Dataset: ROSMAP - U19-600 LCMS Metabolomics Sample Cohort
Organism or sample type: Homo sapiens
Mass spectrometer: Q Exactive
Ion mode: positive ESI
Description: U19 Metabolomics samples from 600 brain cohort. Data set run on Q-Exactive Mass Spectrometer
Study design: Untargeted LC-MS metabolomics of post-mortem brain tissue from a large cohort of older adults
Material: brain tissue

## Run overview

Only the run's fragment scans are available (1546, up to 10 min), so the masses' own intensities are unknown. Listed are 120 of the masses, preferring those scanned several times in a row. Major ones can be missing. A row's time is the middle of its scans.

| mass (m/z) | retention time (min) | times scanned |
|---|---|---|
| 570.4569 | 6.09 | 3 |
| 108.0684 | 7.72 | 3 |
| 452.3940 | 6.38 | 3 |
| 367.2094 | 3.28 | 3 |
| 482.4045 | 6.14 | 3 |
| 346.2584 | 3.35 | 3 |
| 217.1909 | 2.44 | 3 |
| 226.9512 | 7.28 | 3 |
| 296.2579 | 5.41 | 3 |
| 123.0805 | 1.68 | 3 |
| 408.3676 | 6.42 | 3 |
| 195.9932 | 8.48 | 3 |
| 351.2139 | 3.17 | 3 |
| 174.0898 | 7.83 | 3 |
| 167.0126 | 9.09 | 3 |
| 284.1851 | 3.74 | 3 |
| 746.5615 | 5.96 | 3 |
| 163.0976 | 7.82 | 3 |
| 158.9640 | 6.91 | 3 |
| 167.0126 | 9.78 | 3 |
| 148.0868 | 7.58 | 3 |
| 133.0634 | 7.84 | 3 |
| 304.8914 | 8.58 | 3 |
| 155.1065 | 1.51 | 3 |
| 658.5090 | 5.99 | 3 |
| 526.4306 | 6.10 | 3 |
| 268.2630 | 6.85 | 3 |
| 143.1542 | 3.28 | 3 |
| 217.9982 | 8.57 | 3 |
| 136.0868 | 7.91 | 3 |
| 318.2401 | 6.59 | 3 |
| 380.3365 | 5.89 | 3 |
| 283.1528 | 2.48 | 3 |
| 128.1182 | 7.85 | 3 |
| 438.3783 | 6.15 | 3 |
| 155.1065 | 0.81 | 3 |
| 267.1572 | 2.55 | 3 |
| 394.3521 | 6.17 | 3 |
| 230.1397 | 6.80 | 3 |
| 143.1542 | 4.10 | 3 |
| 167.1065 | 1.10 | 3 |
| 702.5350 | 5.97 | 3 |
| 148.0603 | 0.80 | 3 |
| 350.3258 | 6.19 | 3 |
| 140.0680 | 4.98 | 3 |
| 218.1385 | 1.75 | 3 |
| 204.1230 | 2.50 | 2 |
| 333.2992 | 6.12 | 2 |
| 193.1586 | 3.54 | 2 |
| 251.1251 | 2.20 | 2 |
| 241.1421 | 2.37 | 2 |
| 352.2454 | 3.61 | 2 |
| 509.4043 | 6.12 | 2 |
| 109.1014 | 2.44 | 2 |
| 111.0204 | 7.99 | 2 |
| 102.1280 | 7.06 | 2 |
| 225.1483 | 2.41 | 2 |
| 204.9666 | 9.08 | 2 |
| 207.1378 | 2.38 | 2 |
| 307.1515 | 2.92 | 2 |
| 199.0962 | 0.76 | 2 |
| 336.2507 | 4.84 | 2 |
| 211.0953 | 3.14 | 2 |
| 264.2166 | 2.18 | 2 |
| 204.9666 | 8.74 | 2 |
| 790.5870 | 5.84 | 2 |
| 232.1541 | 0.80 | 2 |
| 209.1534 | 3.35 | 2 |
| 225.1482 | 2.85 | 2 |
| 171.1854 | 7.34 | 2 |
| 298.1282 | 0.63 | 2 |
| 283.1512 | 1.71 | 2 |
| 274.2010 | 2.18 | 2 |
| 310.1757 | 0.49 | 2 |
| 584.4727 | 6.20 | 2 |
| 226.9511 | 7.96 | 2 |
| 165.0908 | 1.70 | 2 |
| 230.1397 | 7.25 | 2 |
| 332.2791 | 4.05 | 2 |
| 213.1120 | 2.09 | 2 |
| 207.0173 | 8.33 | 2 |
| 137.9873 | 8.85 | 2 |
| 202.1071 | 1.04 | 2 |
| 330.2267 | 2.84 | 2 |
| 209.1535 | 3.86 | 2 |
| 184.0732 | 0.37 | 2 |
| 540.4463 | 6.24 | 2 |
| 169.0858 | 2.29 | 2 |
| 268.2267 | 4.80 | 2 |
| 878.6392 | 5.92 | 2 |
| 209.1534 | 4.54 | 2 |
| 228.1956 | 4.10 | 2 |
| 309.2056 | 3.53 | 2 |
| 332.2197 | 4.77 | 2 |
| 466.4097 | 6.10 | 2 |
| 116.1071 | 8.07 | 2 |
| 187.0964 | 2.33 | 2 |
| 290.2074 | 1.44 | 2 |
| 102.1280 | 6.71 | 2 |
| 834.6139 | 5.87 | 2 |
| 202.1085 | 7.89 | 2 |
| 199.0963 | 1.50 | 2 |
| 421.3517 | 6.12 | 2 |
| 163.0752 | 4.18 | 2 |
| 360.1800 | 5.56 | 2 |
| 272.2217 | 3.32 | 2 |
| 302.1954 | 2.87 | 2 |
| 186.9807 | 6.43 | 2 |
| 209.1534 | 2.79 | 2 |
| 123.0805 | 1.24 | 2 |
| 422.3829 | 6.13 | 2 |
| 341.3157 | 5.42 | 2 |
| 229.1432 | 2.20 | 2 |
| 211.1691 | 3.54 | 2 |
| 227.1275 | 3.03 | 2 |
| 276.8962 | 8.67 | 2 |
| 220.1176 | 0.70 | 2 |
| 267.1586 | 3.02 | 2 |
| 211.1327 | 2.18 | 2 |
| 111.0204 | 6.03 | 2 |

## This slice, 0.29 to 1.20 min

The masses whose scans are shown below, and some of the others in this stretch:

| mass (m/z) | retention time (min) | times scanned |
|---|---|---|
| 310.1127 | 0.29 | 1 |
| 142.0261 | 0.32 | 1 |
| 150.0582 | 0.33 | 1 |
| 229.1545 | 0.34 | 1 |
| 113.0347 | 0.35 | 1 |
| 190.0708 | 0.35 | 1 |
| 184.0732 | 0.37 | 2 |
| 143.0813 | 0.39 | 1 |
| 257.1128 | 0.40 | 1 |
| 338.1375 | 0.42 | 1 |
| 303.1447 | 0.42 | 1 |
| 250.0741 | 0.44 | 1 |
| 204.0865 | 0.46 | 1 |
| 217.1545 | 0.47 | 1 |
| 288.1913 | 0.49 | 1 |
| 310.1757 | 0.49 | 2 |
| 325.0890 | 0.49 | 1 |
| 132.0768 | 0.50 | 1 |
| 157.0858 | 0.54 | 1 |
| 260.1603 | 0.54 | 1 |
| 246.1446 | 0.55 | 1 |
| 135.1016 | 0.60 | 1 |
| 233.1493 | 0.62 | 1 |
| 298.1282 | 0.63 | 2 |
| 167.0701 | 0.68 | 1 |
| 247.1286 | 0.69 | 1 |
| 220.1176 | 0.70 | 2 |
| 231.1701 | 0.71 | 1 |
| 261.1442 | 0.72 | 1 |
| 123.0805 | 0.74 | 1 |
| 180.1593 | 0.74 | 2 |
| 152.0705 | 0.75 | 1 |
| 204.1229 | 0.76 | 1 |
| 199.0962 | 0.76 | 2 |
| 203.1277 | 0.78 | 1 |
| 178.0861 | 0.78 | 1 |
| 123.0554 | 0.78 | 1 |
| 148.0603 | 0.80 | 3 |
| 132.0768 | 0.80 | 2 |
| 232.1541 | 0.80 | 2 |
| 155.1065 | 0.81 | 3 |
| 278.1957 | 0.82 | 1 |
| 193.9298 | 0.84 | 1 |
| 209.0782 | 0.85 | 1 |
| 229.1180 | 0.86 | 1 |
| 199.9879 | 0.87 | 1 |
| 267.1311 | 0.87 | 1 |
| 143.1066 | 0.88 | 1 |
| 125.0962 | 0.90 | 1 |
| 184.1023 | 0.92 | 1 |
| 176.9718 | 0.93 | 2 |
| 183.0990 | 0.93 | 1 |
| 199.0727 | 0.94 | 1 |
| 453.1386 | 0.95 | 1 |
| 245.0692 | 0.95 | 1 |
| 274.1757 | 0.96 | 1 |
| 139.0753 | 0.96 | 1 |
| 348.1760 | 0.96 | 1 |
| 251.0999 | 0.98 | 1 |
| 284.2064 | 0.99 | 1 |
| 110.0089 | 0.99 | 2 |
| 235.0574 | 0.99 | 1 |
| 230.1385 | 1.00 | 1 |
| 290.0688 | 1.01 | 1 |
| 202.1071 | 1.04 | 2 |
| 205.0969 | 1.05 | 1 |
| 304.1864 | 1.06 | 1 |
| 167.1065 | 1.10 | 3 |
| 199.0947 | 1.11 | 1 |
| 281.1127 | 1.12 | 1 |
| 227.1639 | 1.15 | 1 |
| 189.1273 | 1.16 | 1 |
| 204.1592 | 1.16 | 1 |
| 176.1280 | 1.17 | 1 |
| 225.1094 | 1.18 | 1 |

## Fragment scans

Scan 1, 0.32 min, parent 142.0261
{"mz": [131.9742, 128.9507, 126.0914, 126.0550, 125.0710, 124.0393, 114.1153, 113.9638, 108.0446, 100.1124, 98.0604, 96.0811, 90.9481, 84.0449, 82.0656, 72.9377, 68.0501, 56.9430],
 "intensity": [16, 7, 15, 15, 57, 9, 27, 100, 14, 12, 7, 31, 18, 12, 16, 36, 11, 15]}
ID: No confident formula. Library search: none.

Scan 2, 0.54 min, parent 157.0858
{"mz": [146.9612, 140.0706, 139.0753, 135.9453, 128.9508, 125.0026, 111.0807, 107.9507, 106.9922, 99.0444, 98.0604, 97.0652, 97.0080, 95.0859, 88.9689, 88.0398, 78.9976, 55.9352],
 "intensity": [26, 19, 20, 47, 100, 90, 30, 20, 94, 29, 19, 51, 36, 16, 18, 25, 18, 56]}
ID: Best ion formula, uncertain: C8H13O3+. Much of the strong signal is not assigned to this ion.

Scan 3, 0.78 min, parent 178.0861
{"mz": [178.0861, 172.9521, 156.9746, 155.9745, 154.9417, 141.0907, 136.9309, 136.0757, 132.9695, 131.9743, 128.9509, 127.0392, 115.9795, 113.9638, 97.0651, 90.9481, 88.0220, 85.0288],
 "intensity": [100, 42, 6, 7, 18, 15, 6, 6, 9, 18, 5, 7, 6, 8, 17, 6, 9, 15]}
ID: Best ion formula, uncertain: C10H12NO2+. This ion alone may not settle the call.

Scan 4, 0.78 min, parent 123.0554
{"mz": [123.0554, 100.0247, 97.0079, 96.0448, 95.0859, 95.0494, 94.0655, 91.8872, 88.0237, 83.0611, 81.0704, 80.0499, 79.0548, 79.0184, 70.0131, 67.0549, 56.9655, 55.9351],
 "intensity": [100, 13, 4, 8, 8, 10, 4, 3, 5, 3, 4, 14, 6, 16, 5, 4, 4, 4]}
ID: [M+H]+ of C6H6N2O, probably Nicotinamide, NC(=O)c1cccnc1.

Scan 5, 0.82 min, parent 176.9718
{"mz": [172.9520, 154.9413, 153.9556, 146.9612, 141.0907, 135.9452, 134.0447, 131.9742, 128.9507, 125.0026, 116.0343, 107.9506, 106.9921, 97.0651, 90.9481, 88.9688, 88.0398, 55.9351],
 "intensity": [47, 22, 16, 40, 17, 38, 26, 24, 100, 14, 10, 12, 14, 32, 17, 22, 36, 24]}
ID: Reads as inorganic or metal-containing ion. (p = 0.80)

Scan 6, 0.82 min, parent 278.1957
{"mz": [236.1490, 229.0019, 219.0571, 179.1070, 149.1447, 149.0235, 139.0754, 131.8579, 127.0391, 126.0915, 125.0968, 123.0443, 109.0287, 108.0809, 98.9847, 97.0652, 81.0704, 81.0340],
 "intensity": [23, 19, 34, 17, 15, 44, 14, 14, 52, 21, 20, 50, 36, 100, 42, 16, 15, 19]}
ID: Precursor loses C3H6 to 236.1490. Fragments with one fitting formula: 108.0809 C7H10N+, 81.0704 C6H9+. No confident formula. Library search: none.

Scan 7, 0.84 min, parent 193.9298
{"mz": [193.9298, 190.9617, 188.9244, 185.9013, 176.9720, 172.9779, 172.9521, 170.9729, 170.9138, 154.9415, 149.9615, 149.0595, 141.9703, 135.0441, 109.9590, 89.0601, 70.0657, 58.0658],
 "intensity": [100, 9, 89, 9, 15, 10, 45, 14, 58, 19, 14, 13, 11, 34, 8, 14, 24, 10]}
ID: Reads as inorganic or metal-containing ion. (p = 0.80)

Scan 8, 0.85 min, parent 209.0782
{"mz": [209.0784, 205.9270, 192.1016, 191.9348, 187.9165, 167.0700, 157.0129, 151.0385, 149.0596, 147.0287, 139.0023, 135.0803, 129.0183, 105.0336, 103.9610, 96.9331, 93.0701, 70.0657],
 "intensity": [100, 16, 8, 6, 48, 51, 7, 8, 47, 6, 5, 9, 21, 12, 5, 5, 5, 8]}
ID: Fragments with one fitting formula: 147.0287 C5H7O5+, 129.0183 C5H5O4+, 93.0701 C7H9+. No confident formula. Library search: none.

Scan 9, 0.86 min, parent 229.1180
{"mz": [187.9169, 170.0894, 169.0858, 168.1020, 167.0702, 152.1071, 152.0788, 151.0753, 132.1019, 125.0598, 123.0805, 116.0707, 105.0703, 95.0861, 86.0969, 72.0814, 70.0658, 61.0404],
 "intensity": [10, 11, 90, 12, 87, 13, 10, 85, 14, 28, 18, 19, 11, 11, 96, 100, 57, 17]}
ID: C10H17N2O4+; most likely C10H16N2O4 as [M+H]+. No structure assigned. (p = 0.81).
Peaks:
m/z 169.0858 C9H13O3+ (CH4N2O lost)
m/z 168.1020 C9H14NO2+ (CH3NO2 lost)
m/z 167.0702 C9H11O3+ (CH6N2O lost)
m/z 152.1071 C9H14NO+ (CH3NO3 lost)
m/z 151.0753 C9H11O2+ (CH6N2O2 lost)
m/z 132.1019 C6H14NO2+ (C4H3NO2 lost)
m/z 125.0598 C7H9O2+
m/z 123.0805 C8H11O+
m/z 116.0707 C5H10NO2+
m/z 105.0703 C8H9+
m/z 95.0861 C7H11+
m/z 86.0969 C5H12N+
m/z 72.0814 C4H10N+
m/z 70.0658 C4H8N+

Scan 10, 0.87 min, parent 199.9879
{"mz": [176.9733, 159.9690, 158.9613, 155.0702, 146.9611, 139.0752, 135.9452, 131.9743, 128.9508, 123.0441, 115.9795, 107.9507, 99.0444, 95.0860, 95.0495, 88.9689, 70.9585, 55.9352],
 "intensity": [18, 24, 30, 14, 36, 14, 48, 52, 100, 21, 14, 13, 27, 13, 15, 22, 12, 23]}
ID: Reads as inorganic or metal-containing ion. (p = 0.80)

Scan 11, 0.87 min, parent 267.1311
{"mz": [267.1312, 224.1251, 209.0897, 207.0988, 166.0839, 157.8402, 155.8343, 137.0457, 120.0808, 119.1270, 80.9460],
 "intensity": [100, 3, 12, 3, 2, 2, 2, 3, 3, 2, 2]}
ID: Best ion formula, uncertain: C11H20N2NaO4+. (p = 0.52).
Possible structures for C11H20N2O4 [M+Na]+ (probability):
CN(C)C(=O)C1OC(C)(C)OC1C(=O)N(C)C: 20%
other: 80%
Peaks:
m/z 267.1312 C11H20N2NaO4+ (precursor)
m/z 224.1251 C10H19NNaO3+ (HNCO lost)
m/z 209.0897 C8H14N2NaO3+ (C3H6O lost)
m/z 207.0988 C10H16NaO3+ (CH4N2O lost)
m/z 166.0839 C7H13NNaO2+
m/z 120.0808 C8H10N+

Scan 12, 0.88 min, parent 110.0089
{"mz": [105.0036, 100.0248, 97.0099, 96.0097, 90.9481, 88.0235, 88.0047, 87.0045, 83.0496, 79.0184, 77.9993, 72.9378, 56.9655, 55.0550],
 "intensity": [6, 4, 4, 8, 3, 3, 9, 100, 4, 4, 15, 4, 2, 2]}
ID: Reads as magnesium adduct ion (MgC3H4NO2+). (p = 0.94)

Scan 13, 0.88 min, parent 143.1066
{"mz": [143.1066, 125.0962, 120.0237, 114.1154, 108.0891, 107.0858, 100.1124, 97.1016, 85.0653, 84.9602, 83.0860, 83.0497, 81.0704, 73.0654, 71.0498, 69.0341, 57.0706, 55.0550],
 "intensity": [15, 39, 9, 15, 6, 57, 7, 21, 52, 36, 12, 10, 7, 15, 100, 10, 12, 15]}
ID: C8H15O2+; most likely C8H14O2 as [M+H]+. No structure assigned. (p = 0.88).
Peaks:
m/z 143.1066 C8H15O2+ (precursor)
m/z 125.0962 C8H13O+ (H2O lost)
m/z 107.0858 C8H11+ (2 H2O lost)
m/z 97.1016 C7H13+ (CH2O2 lost)
m/z 85.0653 C5H9O+ (C3H6O lost)
m/z 83.0860 C6H11+ (C2H4O2 lost)
m/z 83.0497 C5H7O+ (C3H8O lost)
m/z 81.0704 C6H9+ (C2H6O2 lost)
m/z 73.0654 C4H9O+ (C4H6O lost)
m/z 71.0498 C4H7O+ (C4H8O lost)
m/z 69.0341 C4H5O+ (C4H10O lost)
m/z 57.0706 C4H9+ (C4H6O2 lost)
m/z 55.0550 C4H7+ (C4H8O2 lost)

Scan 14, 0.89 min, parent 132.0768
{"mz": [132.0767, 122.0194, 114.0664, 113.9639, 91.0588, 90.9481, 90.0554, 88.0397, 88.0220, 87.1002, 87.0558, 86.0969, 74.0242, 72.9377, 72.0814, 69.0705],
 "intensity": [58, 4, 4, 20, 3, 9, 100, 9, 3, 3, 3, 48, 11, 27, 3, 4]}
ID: Tentatively Creatine, CN(CC(=O)O)C(=N)N (C4H9N3O2, [M+H]+). (p = 0.67).
Possible structures for C4H9N3O2 [M+H]+ (probability):
Creatine, CN(CC(=O)O)C(=N)N: 67%
2-carbamimidamidopropanoic acid, CC(NC(=N)N)C(=O)O: 5%
other: 28%
Peaks:
m/z 132.0767 C4H10N3O2+ (precursor)
m/z 114.0664 C4H8N3O+ (H2O lost)
m/z 90.0554 C3H8NO2+ (CH2N2 lost)
m/z 88.0397 C3H6NO2+ (CH4N2 lost)
m/z 74.0242 C2H4NO2+ (C2H6N2 lost)

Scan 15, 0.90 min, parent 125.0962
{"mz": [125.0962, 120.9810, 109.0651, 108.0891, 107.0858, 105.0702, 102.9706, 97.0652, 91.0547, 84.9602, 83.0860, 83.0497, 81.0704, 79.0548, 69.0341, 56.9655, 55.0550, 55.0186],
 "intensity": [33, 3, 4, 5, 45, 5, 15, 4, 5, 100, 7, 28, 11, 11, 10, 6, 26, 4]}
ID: Appears at about the same time as scan 13, and together they fit one molecule, C8H14O2, as [M+H]+ there and [M+H-H2O]+ here. So this ion is probably C8H13O+.
Peaks:
m/z 125.0962 C8H13O+ (precursor)
m/z 109.0651 C7H9O+ (CH4 lost)
m/z 107.0858 C8H11+ (H2O lost)
m/z 97.0652 C6H9O+ (C2H4 lost)
m/z 91.0547 C7H7+
m/z 83.0860 C6H11+ (C2H2O lost)
m/z 83.0497 C5H7O+ (C3H6 lost)
m/z 81.0704 C6H9+ (C2H4O lost)
m/z 79.0548 C6H7+ (C2H6O lost)
m/z 69.0341 C4H5O+ (C4H8 lost)
m/z 55.0550 C4H7+ (C4H6O lost)

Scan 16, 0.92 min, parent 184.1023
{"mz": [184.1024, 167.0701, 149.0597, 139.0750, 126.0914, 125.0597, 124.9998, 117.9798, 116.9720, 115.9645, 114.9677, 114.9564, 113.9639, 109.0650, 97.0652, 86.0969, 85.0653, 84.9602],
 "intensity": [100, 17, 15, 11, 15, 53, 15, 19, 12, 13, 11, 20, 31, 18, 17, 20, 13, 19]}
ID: No confident formula. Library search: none.

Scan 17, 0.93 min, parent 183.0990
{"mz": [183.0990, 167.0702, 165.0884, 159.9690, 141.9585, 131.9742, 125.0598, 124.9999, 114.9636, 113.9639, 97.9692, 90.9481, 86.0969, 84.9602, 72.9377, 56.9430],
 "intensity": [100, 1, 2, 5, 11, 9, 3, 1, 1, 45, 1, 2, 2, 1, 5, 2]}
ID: Reads as inorganic or metal-containing ion. (p = 0.80)

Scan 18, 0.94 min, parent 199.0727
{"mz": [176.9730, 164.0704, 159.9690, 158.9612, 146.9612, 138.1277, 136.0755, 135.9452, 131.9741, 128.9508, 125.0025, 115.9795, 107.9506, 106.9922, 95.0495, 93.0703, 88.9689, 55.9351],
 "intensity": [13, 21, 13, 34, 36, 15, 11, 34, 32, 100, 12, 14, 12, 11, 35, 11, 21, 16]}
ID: Reads as calcium adduct ion (CaC5H16N2O2Na+). (p = 0.73)

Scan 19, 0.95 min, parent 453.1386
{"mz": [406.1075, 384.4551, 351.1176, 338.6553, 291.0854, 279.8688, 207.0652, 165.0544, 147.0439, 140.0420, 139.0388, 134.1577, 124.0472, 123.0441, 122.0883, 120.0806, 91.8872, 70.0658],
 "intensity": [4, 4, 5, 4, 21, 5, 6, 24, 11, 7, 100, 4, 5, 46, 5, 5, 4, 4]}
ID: C21H25O11+; most likely C21H24O11 as [M+H]+. No structure assigned. (p = 0.97). Class: Flavonoids.
Possible structures for C21H24O11 [M+H]+ (probability):
Catechin 7-O-glucopyranoside, OCC1OC(Oc2cc(O)c3c(c2)OC(c2ccc(O)c(O)c2)C(O)C3)C(O)C(O)C1O: 50%
Catechin-5-O-glucoside, OCC1OC(Oc2cc(O)cc3c2CC(O)C(c2ccc(O)c(O)c2)O3)C(O)C(O)C1O: 17%
Catechin 4'-O-glucopyranoside, OCC1OC(Oc2ccc(C3Oc4cc(O)cc(O)c4CC3O)cc2O)C(O)C(O)C1O: 7%
Catechin 3'-glucoside, OCC1OC(Oc2cc(C3Oc4cc(O)cc(O)c4CC3O)ccc2O)C(O)C(O)C1O: 5%
other: 21%
Peaks:
m/z 207.0652 C11H11O4+
m/z 165.0544 C9H9O3+
m/z 147.0439 C9H7O2+
m/z 139.0388 C7H7O3+
m/z 123.0441 C7H7O2+

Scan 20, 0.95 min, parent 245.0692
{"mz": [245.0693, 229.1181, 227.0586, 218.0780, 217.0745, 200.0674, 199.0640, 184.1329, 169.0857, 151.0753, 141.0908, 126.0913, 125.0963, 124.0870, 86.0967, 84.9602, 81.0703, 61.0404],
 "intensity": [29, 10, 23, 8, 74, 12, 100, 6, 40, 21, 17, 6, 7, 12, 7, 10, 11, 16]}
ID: Reads as metal adduct ion. This scan alone may not settle the call. (p = 0.83)

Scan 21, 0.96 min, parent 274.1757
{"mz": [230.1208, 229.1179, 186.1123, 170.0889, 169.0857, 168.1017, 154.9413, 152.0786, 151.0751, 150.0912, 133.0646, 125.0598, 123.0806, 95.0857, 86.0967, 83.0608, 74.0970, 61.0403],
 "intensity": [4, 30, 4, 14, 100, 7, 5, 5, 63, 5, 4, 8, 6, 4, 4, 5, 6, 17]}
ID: C12H24N3O4+; most likely C12H23N3O4 as [M+H]+. No structure assigned. (p = 0.85). Class: Carboxylic acids and derivatives. This scan alone may not settle the call.
Possible structures for C12H23N3O4 [M+H]+ (probability):
COC(=O)C(CCC(N)=O)NC(=O)C(N)CC(C)C (in silico): 10%
CCC(C)C(N)C(=O)NC(CCC(N)=O)C(=O)OC (in silico): 4%
other: 86%
Peaks:
m/z 229.1179 C10H17N2O4+ (C2H7N lost)
m/z 186.1123 C9H16NO3+ (C3H8N2O lost)
m/z 169.0857 C9H13O3+
m/z 168.1017 C9H14NO2+
m/z 151.0751 C9H11O2+
m/z 150.0912 C9H12NO+
m/z 133.0646 C9H9O+
m/z 125.0598 C7H9O2+
m/z 123.0806 C8H11O+
m/z 95.0857 C7H11+
m/z 86.0967 C5H12N+
m/z 83.0608 C4H7N2+
m/z 74.0970 C4H12N+

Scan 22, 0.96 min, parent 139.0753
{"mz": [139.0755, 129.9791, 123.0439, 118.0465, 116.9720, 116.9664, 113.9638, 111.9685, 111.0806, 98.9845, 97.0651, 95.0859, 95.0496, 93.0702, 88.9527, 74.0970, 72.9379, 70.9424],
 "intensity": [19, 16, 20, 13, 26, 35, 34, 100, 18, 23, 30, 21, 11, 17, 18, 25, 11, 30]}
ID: Ion formula C8H11O2+; adduct and structure open. May be an in-source fragment. Much of the strong signal is not assigned to this ion.

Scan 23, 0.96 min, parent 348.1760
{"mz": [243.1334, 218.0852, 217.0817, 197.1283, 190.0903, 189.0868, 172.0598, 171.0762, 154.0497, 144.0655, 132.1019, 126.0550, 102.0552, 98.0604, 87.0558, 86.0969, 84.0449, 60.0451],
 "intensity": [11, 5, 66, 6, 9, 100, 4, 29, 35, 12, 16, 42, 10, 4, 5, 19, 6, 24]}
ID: C14H26N3O7+; most likely C14H25N3O7 as [M+H]+. No structure assigned. (p = 1.00). Class: Carboxylic acids and derivatives.
Possible structures for C14H25N3O7 [M+H]+ (probability):
Ser-Glu-Leu, CC(C)CC(NC(=O)C(CCC(=O)O)NC(=O)C(N)CO)C(=O)O: 24%
Ser-Glu-Ile, CCC(C)C(NC(=O)C(CCC(=O)O)NC(=O)C(N)CO)C(=O)O: 7%
other: 69%
Peaks:
m/z 243.1334 C11H19N2O4+
m/z 217.0817 C8H13N2O5+
m/z 197.1283 C10H17N2O2+
m/z 189.0868 C7H13N2O4+
m/z 172.0598 C7H10NO4+
m/z 171.0762 C7H11N2O3+
m/z 154.0497 C7H8NO3+
m/z 144.0655 C6H10NO3+
m/z 132.1019 C6H14NO2+
m/z 126.0550 C6H8NO2+
m/z 102.0552 C4H8NO2+
m/z 98.0604 C5H8NO+
m/z 87.0558 C3H7N2O+
m/z 86.0969 C5H12N+
m/z 84.0449 C4H6NO+
m/z 60.0451 C2H6NO+

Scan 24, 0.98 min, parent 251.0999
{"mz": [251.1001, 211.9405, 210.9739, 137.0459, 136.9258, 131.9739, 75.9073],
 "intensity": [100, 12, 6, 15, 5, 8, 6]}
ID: Ion formula C10H16N2NaO4+; adduct and structure open. This ion alone may not settle the call.

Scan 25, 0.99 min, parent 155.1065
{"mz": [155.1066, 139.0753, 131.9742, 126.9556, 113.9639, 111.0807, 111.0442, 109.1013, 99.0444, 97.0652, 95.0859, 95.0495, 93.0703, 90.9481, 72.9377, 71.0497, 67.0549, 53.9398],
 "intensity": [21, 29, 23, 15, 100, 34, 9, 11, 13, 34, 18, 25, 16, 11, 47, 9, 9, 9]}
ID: C9H15O2+; most likely C9H14O2 as [M+H]+. No structure assigned.

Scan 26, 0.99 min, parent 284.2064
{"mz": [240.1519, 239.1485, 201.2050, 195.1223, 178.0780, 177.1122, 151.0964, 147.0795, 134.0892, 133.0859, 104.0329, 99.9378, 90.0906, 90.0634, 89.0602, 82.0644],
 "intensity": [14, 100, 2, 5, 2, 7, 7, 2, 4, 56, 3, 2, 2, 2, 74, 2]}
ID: Tentatively 3,6,9,12,15-Pentaoxaheptadecan-1-ol, CCOCCOCCOCCOCCOCCO (C12H26O6, [M+NH4]+). (p = 0.54). Class: Organooxygen compounds.
Possible structures for C12H26O6 [M+NH4]+ (probability):
3,6,9,12,15-Pentaoxaheptadecan-1-ol, CCOCCOCCOCCOCCOCCO: 54%
other: 46%
Peaks:
m/z 239.1485 C10H23O6+ (C2H7N lost)
m/z 195.1223 C8H19O5+ (C4H11NO lost)
m/z 151.0964 C6H15O4+
m/z 133.0859 C6H13O3+
m/z 89.0602 C4H9O2+

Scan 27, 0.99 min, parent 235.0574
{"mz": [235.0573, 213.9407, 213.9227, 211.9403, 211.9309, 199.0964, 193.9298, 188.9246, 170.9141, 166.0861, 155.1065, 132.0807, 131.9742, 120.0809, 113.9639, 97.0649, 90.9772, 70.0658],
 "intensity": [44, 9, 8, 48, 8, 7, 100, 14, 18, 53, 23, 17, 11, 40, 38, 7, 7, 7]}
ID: Reads as inorganic or metal-containing ion. This scan alone may not settle the call. (p = 0.78)

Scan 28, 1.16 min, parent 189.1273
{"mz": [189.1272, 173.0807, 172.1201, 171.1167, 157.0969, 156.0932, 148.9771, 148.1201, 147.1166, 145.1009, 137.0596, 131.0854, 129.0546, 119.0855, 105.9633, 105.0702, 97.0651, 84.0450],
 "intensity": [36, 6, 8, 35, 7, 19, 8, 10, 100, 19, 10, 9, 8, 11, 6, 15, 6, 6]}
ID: Ion formula C13H17O+; adduct and structure open. (p = 0.93).
Peaks:
m/z 189.1272 C13H17O+ (precursor)
m/z 171.1167 C13H15+ (H2O lost)
m/z 156.0932 C12H12+•
m/z 147.1166 C11H15+ (C2H2O lost)
m/z 145.1009 C11H13+ (C2H4O lost)
m/z 131.0854 C10H11+ (C3H6O lost)
m/z 119.0855 C9H11+ (C4H6O lost)
m/z 105.0702 C8H9+ (C5H8O lost)
m/z 97.0651 C6H9O+ (C7H8 lost)

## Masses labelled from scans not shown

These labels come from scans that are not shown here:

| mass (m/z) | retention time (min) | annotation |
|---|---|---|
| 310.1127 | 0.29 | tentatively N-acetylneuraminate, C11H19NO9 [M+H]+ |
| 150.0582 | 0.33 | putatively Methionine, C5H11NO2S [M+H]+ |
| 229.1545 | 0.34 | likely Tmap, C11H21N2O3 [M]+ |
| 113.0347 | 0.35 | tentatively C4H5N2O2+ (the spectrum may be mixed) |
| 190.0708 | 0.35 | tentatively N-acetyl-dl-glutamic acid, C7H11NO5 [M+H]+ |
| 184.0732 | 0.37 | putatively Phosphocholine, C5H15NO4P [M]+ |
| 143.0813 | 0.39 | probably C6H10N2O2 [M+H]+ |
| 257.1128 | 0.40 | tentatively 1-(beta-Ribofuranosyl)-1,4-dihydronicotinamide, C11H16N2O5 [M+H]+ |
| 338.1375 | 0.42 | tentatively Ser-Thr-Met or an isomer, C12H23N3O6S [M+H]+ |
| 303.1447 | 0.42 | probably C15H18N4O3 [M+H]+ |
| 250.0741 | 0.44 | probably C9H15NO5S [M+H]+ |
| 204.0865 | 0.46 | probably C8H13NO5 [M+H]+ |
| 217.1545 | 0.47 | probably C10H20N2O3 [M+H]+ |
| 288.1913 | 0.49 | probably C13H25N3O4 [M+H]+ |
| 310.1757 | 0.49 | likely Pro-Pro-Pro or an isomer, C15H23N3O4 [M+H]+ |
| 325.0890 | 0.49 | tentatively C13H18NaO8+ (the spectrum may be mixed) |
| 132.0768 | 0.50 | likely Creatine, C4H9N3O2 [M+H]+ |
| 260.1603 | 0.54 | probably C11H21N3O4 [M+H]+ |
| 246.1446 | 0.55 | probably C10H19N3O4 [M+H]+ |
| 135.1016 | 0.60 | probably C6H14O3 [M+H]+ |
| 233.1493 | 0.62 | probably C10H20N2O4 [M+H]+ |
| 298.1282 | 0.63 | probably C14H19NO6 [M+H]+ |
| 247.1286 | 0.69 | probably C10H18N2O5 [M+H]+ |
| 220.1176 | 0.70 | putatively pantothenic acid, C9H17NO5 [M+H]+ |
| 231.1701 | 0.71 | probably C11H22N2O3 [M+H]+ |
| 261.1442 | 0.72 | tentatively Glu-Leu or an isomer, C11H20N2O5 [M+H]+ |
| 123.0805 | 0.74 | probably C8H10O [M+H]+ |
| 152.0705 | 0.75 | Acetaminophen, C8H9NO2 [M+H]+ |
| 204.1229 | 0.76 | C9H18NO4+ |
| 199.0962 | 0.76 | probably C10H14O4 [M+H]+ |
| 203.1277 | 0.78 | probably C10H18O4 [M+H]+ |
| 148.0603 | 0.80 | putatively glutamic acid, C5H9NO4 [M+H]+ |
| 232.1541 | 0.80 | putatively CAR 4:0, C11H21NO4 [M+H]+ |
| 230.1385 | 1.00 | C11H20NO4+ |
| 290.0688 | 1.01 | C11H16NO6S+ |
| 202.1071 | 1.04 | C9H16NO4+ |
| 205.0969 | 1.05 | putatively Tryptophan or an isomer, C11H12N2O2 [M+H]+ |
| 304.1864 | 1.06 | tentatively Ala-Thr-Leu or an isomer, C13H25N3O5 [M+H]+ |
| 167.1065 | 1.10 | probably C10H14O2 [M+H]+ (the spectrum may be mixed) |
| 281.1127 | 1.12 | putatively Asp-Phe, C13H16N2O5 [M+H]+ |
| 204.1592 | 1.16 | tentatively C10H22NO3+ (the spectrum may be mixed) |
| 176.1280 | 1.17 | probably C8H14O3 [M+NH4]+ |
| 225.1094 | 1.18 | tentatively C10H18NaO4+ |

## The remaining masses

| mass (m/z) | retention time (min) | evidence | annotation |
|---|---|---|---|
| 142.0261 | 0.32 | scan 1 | not assigned |
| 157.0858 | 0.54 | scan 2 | tentatively C8H13O3+ (the spectrum may be mixed) |
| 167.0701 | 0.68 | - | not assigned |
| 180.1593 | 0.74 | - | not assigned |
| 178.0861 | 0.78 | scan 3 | tentatively C10H12NO2+ |
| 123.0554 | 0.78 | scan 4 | likely Nicotinamide, C6H6N2O [M+H]+ |
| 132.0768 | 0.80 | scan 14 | tentatively Creatine, C4H9N3O2 [M+H]+ |
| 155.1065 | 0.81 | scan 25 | probably C9H14O2 [M+H]+ |
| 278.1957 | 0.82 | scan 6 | not assigned |
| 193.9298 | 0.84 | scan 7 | probably an inorganic or metal-containing ion |
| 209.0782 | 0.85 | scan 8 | not assigned |
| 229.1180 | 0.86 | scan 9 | probably C10H16N2O4 [M+H]+ |
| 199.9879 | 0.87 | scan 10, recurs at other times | probably an inorganic or metal-containing ion (perhaps background, or a peak's tail) |
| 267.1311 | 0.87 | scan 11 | tentatively C11H20N2NaO4+ |
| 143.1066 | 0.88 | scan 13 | probably C8H14O2 [M+H]+ |
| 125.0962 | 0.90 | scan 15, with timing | probably [M+H-H2O]+ of the molecule that gives 143.1066 (C8H14O2) |
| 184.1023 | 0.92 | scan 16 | not assigned |
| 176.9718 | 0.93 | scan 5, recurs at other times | probably an inorganic or metal-containing ion (perhaps background, or a peak's tail) |
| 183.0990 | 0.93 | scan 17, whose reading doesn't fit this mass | not assigned |
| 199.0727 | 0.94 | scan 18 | probably a calcium adduct ion |
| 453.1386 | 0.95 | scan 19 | probably C21H24O11 [M+H]+ |
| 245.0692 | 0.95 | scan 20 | probably a metal adduct ion |
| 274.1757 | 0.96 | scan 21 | probably C12H23N3O4 [M+H]+ |
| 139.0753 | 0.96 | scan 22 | probably C8H11O2+ (the spectrum may be mixed) |
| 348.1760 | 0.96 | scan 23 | probably C14H25N3O7 [M+H]+ |
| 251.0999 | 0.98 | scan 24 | probably C10H16N2NaO4+ |
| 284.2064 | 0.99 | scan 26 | tentatively 3,6,9,12,15-Pentaoxaheptadecan-1-ol, C12H26O6 [M+NH4]+, usually a lab contaminant |
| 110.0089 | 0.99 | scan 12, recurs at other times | probably a magnesium adduct ion (perhaps background, or a peak's tail) |
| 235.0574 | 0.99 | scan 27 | probably an inorganic or metal-containing ion |
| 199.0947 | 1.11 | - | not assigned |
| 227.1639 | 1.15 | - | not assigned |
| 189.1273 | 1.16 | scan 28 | C13H17O+ |

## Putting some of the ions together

- At 0.88 min, 2 masses probably come from one molecule, C8H14O2: 143.1066 [M+H]+ and 125.0962 [M+H-H2O]+.